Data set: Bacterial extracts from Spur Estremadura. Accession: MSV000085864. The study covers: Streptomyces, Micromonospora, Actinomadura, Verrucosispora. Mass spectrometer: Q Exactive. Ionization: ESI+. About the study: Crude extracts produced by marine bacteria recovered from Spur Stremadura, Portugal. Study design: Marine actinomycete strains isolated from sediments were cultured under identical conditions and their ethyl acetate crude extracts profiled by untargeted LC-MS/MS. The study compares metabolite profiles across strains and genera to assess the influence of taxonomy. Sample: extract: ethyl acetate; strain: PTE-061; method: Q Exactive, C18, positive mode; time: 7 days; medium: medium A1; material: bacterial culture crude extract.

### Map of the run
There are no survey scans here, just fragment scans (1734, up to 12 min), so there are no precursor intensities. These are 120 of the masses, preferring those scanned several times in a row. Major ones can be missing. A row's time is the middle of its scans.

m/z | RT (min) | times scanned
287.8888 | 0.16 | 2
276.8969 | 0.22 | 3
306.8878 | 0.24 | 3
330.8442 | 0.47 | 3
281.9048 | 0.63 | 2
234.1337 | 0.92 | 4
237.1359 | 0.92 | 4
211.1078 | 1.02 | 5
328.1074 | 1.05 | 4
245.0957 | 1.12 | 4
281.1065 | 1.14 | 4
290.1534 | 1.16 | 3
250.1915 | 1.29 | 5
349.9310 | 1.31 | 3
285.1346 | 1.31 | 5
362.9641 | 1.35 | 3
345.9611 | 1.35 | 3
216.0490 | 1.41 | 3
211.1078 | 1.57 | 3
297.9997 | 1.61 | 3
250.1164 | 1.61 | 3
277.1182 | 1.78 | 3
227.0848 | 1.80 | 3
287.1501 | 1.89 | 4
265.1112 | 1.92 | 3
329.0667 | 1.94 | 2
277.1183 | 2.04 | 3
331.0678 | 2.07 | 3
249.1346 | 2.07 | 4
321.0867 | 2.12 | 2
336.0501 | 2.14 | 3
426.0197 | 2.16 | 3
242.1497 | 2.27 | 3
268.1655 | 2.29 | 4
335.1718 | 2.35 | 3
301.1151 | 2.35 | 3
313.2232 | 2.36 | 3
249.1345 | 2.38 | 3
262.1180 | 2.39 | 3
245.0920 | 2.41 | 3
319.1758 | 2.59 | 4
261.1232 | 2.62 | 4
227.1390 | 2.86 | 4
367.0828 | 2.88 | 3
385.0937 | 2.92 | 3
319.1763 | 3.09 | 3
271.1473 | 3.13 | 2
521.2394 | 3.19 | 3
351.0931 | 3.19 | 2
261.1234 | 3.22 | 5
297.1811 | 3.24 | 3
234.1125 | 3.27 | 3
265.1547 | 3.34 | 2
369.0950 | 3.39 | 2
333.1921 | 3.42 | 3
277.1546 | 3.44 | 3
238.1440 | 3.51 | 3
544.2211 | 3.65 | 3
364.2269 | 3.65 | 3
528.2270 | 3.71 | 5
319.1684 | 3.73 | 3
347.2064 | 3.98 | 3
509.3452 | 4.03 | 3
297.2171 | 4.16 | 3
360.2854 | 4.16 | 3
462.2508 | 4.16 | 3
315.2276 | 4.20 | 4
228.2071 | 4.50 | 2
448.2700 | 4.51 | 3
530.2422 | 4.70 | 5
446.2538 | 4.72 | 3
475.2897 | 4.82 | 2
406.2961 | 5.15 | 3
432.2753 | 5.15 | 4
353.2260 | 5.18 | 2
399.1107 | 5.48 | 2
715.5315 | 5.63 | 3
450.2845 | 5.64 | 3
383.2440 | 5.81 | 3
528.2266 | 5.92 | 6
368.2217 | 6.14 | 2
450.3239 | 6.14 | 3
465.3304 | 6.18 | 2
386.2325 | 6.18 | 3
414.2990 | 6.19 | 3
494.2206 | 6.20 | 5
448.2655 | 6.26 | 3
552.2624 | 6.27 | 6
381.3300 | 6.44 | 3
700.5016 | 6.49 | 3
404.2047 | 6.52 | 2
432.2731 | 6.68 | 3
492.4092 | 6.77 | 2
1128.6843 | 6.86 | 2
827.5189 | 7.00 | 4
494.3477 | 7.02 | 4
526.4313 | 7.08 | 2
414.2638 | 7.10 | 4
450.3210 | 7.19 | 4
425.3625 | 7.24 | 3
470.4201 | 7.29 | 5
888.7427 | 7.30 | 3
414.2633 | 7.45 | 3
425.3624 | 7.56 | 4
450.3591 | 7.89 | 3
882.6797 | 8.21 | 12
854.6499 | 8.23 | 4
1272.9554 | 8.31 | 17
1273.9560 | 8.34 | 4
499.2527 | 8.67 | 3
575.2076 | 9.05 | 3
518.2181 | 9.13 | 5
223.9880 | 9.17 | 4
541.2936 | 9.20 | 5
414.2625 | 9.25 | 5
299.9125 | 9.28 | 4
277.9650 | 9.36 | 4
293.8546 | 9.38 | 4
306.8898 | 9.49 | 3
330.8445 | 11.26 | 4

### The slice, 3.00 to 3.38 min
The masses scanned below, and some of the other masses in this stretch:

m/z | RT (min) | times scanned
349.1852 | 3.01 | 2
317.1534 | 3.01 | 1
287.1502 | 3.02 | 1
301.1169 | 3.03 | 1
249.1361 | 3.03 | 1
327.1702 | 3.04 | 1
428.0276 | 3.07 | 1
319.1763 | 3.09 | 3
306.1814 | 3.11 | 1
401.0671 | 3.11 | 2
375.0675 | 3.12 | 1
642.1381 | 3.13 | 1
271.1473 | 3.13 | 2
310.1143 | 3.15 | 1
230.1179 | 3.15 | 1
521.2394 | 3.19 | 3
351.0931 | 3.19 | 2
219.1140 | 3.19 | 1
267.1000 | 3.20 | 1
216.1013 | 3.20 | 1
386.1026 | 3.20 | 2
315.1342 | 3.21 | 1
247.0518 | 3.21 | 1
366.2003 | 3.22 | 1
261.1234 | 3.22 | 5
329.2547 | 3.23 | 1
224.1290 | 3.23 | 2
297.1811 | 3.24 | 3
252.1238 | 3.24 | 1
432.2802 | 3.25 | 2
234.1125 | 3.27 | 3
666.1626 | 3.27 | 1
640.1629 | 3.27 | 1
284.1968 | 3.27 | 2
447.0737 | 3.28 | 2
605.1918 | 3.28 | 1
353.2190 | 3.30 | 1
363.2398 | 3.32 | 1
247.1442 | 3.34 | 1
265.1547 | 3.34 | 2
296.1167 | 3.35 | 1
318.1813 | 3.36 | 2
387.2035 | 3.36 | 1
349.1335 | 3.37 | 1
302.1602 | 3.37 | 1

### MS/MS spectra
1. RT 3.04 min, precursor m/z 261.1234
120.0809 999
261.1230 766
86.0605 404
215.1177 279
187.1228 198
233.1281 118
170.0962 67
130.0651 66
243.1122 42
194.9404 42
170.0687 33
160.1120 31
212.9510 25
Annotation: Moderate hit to cyclo(-L-Phe-D-6-Hyp), O=C1C(Cc2ccccc2)NC(=O)C2(O)CCCN12; C14H16N2O3 as [M+H]+. The formula is firmer than the structure.
Peaks: 86.0605: C4H8NO+ | 120.0809: C8H10N+ | 130.0651: C9H8N+ | 160.1120: C11H14N+ | 170.0962: C12H12N+ | 187.1228: C12H15N2+ | 215.1177: C13H15N2O+ | 261.1230: C14H17N2O3+ (precursor)

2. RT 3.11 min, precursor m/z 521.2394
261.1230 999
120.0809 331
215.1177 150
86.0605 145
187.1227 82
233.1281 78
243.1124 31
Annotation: Comes out with scan 1, and the two masses fit one molecule, C14H16N2O3, as [M+H]+ there and [2M+H]+ here. So this ion is probably C28H33N4O6+.
Peaks: 86.0605: C4H8NO+ | 120.0809: C8H10N+ | 187.1227: C12H15N2+ | 215.1177: C13H15N2O+ | 233.1281: C13H17N2O2+ | 261.1230: C14H17N2O3+

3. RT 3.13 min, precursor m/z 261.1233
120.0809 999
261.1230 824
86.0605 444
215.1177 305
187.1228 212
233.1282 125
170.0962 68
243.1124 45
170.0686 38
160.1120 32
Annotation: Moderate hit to cyclo(-L-Phe-D-6-Hyp), O=C1C(Cc2ccccc2)NC(=O)C2(O)CCCN12; C14H16N2O3 as [M+H]+. The formula is firmer than the structure.
Peaks: 86.0605: C4H8NO+ | 120.0809: C8H10N+ | 160.1120: C11H14N+ | 170.0962: C12H12N+ | 187.1228: C12H15N2+ | 215.1177: C13H15N2O+ | 261.1230: C14H17N2O3+ (precursor)

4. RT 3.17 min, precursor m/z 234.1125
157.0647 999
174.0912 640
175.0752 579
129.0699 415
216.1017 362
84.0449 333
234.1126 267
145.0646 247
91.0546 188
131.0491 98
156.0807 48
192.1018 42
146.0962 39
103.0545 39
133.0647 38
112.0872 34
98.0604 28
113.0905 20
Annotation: Ion formula C13H16NO3+; adduct and structure open. (p = 1.00).
Peaks: 84.0449: C4H6NO+ | 91.0546: C7H7+ | 129.0699: C10H9+ | 131.0491: C9H7O+ | 145.0646: C10H9O+ | 156.0807: C11H10N+ | 157.0647: C11H9O+ | 174.0912: C11H12NO+ | 175.0752: C11H11O2+ | 192.1018: C11H14NO2+ | 216.1017: C13H14NO2+ | 234.1126: C13H16NO3+ (precursor)

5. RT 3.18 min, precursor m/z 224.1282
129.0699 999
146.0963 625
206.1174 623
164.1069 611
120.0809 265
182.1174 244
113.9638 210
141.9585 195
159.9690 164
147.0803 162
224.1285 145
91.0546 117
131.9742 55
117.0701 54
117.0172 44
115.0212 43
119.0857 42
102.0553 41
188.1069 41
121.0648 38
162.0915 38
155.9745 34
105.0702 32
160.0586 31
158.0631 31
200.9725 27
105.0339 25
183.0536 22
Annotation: Ion formula C12H18NO3+; adduct and structure open. (p = 1.00).
Peaks: 91.0546: C7H7+ | 102.0553: C4H8NO2+ | 117.0701: C9H9+ | 119.0857: C9H11+ | 120.0809: C8H10N+ | 129.0699: C10H9+ | 146.0963: C10H12N+ | 147.0803: C10H11O+ | 164.1069: C10H14NO+ | 182.1174: C10H16NO2+ | 188.1069: C12H14NO+ | 206.1174: C12H16NO2+ | 224.1285: C12H18NO3+ (precursor)

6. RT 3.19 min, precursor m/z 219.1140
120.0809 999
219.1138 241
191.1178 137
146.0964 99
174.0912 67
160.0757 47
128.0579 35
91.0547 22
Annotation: Ion formula C12H15N2O2+; adduct and structure open. (p = 1.00).
Chance of each structure for C12H14N2O2 [M+H]+: Cyclo(L-Phe-Ala), CC1NC(=O)C(Cc2ccccc2)NC1=O 0.46 | something else 0.54
Peaks: 120.0809: C8H10N+ | 146.0964: C10H12N+ | 160.0757: C10H10NO+ | 174.0912: C11H12NO+ | 191.1178: C11H15N2O+ | 219.1138: C12H15N2O2+ (precursor)

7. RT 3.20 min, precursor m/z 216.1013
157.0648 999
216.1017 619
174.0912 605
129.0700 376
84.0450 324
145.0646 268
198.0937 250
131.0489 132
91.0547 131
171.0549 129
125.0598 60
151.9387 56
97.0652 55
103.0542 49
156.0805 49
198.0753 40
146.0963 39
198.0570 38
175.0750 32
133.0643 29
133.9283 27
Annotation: Best ion formula, uncertain: C13H14NO2+. (p = 0.76).
Peaks: 84.0450: C4H6NO+ | 91.0547: C7H7+ | 97.0652: C6H9O+ | 103.0542: C8H7+ | 125.0598: C7H9O2+ | 129.0700: C10H9+ | 131.0489: C9H7O+ | 145.0646: C10H9O+ | 156.0805: C11H10N+ | 157.0648: C11H9O+ | 174.0912: C11H12NO+ | 216.1017: C13H14NO2+ (precursor)

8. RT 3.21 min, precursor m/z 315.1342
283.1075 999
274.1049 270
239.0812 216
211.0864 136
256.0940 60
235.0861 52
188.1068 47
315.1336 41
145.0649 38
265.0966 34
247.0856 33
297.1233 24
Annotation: Likely formula C17H18N2O4 ([M+H]+, ion C17H19N2O4+). (p = 0.96). Likely class: Harmala alkaloids.
Chance of each structure for C17H18N2O4 [M+H]+: COC(CC(=O)c1nccc2c1[nH]c1ccccc12)C(O)CO (in silico) 0.18 | something else 0.82
Peaks: 188.1068: C12H14NO+ | 211.0864: C13H11N2O+ | 235.0861: C15H11N2O+ | 239.0812: C14H11N2O2+ | 283.1075: C16H15N2O3+ | 315.1336: C17H19N2O4+ (precursor)

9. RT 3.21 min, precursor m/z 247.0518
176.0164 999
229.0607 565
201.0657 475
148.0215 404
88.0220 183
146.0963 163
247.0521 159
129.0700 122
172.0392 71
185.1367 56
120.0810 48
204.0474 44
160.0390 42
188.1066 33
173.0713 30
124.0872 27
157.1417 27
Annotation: By mass alone: 129.0700 C10H9+. No formula scored well. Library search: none.

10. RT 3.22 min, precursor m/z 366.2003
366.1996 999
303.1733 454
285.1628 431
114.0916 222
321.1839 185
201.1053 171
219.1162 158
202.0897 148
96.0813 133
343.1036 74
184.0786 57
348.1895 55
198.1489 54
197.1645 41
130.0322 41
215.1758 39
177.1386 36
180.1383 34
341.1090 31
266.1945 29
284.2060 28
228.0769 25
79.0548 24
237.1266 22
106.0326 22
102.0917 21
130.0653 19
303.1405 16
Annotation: Neutral losses: H2O to 348.1895. By mass alone: 114.0916 C6H12NO+, 96.0813 C6H10N+, 79.0548 C6H7+. No formula scored well. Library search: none.

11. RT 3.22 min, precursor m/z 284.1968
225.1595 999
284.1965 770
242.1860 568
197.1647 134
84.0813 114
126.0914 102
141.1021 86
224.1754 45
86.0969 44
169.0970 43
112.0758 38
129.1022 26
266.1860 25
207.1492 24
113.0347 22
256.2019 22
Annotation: Ion formula C14H26N3O3+; adduct and structure open. (p = 0.99).
Peaks: 84.0813: C5H10N+ | 86.0969: C5H12N+ | 126.0914: C7H12NO+ | 141.1021: C7H13N2O+ | 169.0970: C8H13N2O2+ | 197.1647: C11H21N2O+ | 224.1754: C12H22N3O+ | 225.1595: C12H21N2O2+ | 242.1860: C12H24N3O2+ | 284.1965: C14H26N3O3+ (precursor)

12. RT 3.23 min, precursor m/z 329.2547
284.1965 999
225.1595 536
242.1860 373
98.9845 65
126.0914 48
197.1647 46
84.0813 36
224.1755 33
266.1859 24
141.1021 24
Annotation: Best ion formula, uncertain: C16H33N4O3+. (p = 0.51).
Peaks: 126.0914: C7H12NO+ | 197.1647: C11H21N2O+ | 225.1595: C12H21N2O2+ | 242.1860: C12H24N3O2+ | 284.1965: C14H26N3O3+

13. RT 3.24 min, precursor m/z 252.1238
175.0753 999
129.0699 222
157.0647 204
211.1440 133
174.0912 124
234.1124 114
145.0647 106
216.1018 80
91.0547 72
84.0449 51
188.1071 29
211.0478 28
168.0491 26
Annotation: Best ion formula, uncertain: C13H18NO4+. (p = 0.77).
Peaks: 84.0449: C4H6NO+ | 91.0547: C7H7+ | 129.0699: C10H9+ | 145.0647: C10H9O+ | 157.0647: C11H9O+ | 174.0912: C11H12NO+ | 175.0753: C11H11O2+ | 216.1018: C13H14NO2+ | 234.1124: C13H16NO3+

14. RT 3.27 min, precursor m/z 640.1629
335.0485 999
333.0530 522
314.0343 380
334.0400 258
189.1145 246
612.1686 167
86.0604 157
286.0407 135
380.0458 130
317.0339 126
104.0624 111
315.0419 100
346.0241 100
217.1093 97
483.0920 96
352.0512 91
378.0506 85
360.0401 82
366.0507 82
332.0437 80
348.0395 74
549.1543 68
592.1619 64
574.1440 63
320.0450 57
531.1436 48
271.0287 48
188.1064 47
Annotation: Neutral losses: CO to 612.1686. By mass alone: 86.0604 C4H8NO+. Candidate ion formulas, none certain: C26H30N3O16+, score 0.11; C24H35NO17P+, score 0.08. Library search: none.

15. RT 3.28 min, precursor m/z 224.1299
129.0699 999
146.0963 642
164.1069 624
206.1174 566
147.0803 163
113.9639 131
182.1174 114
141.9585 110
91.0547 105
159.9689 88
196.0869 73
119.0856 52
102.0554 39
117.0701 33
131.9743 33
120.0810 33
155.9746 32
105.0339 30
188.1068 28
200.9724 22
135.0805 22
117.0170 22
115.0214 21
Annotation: By mass alone: 164.1069 C10H14NO+, 146.0963 C10H12N+, 119.0856 C9H11+, 91.0547 C7H7+. No formula scored well. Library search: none.

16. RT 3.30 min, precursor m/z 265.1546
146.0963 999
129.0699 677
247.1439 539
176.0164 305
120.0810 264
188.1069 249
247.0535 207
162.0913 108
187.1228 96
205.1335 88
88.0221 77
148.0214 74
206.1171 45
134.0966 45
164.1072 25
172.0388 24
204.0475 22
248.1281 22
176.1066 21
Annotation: Ion formula C14H21N2O3+; adduct and structure open. (p = 1.00).
Peaks: 120.0810: C8H10N+ | 129.0699: C10H9+ | 134.0966: C9H12N+ | 146.0963: C10H12N+ | 162.0913: C10H12NO+ | 187.1228: C12H15N2+ | 188.1069: C12H14NO+ | 205.1335: C12H17N2O+ | 206.1171: C12H16NO2+ | 247.1439: C14H19N2O2+

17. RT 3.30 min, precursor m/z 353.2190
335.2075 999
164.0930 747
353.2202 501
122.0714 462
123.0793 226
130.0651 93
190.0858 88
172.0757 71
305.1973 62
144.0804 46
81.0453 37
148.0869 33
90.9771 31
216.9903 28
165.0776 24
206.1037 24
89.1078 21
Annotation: Neutral losses: H2O to 335.2075. By mass alone: 164.0930 C7H10N5+, 130.0651 C9H8N+, 122.0714 C6H8N3+. No formula scored well. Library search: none.

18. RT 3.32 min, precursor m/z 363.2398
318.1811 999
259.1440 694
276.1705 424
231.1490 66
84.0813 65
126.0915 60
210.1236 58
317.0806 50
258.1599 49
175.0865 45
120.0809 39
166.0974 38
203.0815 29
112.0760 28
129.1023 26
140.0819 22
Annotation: Neutral losses: C2H7N to 318.1811. By mass alone: 126.0915 C7H12NO+, 84.0813 C5H10N+. Candidate ion formulas, none certain: C19H31N4O3+, score 0.08. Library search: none.

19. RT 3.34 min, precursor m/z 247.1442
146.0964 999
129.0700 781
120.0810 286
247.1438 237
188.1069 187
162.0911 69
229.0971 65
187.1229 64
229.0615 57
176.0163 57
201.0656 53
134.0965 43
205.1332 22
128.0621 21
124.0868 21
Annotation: Best ion formula, uncertain: C14H19N2O2+. (p = 0.82).
Peaks: 120.0810: C8H10N+ | 129.0700: C10H9+ | 134.0965: C9H12N+ | 146.0964: C10H12N+ | 162.0911: C10H12NO+ | 187.1229: C12H15N2+ | 188.1069: C12H14NO+ | 247.1438: C14H19N2O2+ (precursor)

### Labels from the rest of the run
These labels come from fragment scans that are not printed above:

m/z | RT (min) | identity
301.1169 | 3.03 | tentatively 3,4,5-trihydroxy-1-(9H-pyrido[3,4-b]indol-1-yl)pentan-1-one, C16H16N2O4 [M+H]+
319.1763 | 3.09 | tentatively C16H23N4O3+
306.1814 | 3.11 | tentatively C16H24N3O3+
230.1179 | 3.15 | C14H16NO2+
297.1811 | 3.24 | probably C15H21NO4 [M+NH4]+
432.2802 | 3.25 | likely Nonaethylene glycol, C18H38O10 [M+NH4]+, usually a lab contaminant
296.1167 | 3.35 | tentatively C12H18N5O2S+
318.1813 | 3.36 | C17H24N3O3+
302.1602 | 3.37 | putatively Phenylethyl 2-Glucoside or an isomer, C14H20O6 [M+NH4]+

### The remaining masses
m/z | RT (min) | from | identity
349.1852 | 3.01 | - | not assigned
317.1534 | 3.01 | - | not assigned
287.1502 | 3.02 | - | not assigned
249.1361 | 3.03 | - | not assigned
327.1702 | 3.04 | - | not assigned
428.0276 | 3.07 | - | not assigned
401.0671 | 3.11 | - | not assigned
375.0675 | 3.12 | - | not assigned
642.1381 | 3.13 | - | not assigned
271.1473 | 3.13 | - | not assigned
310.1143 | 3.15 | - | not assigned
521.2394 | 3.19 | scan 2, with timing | probably [2M+H]+ of the molecule that gives 261.1234 (tentatively cyclo(-L-Phe-D-6-Hyp) or an isomer)
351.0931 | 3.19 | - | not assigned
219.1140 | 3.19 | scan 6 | C12H15N2O2+
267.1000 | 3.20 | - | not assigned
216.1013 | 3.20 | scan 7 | tentatively C13H14NO2+
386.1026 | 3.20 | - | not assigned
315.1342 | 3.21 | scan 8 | probably C17H18N2O4 [M+H]+
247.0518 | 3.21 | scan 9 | not assigned
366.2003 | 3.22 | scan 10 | not assigned
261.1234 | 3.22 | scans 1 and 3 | tentatively cyclo(-L-Phe-D-6-Hyp) or an isomer, C14H16N2O3 [M+H]+
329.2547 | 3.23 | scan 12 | tentatively C16H33N4O3+
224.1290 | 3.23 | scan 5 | C12H18NO3+
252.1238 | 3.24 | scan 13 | tentatively C13H18NO4+
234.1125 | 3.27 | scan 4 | C13H16NO3+
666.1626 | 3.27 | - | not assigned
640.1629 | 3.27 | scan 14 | not assigned
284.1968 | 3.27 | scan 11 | C14H26N3O3+
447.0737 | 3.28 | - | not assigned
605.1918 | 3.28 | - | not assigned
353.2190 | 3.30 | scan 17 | not assigned
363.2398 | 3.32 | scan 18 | not assigned
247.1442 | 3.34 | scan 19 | tentatively C14H19N2O2+
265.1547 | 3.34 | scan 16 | C14H21N2O3+
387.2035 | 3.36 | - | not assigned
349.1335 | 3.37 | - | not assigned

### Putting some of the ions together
- At 3.22 min, 2 masses probably come from one molecule, tentatively cyclo(-L-Phe-D-6-Hyp) or an isomer (C14H16N2O3): 261.1234 [M+H]+ and 521.2394 [2M+H]+.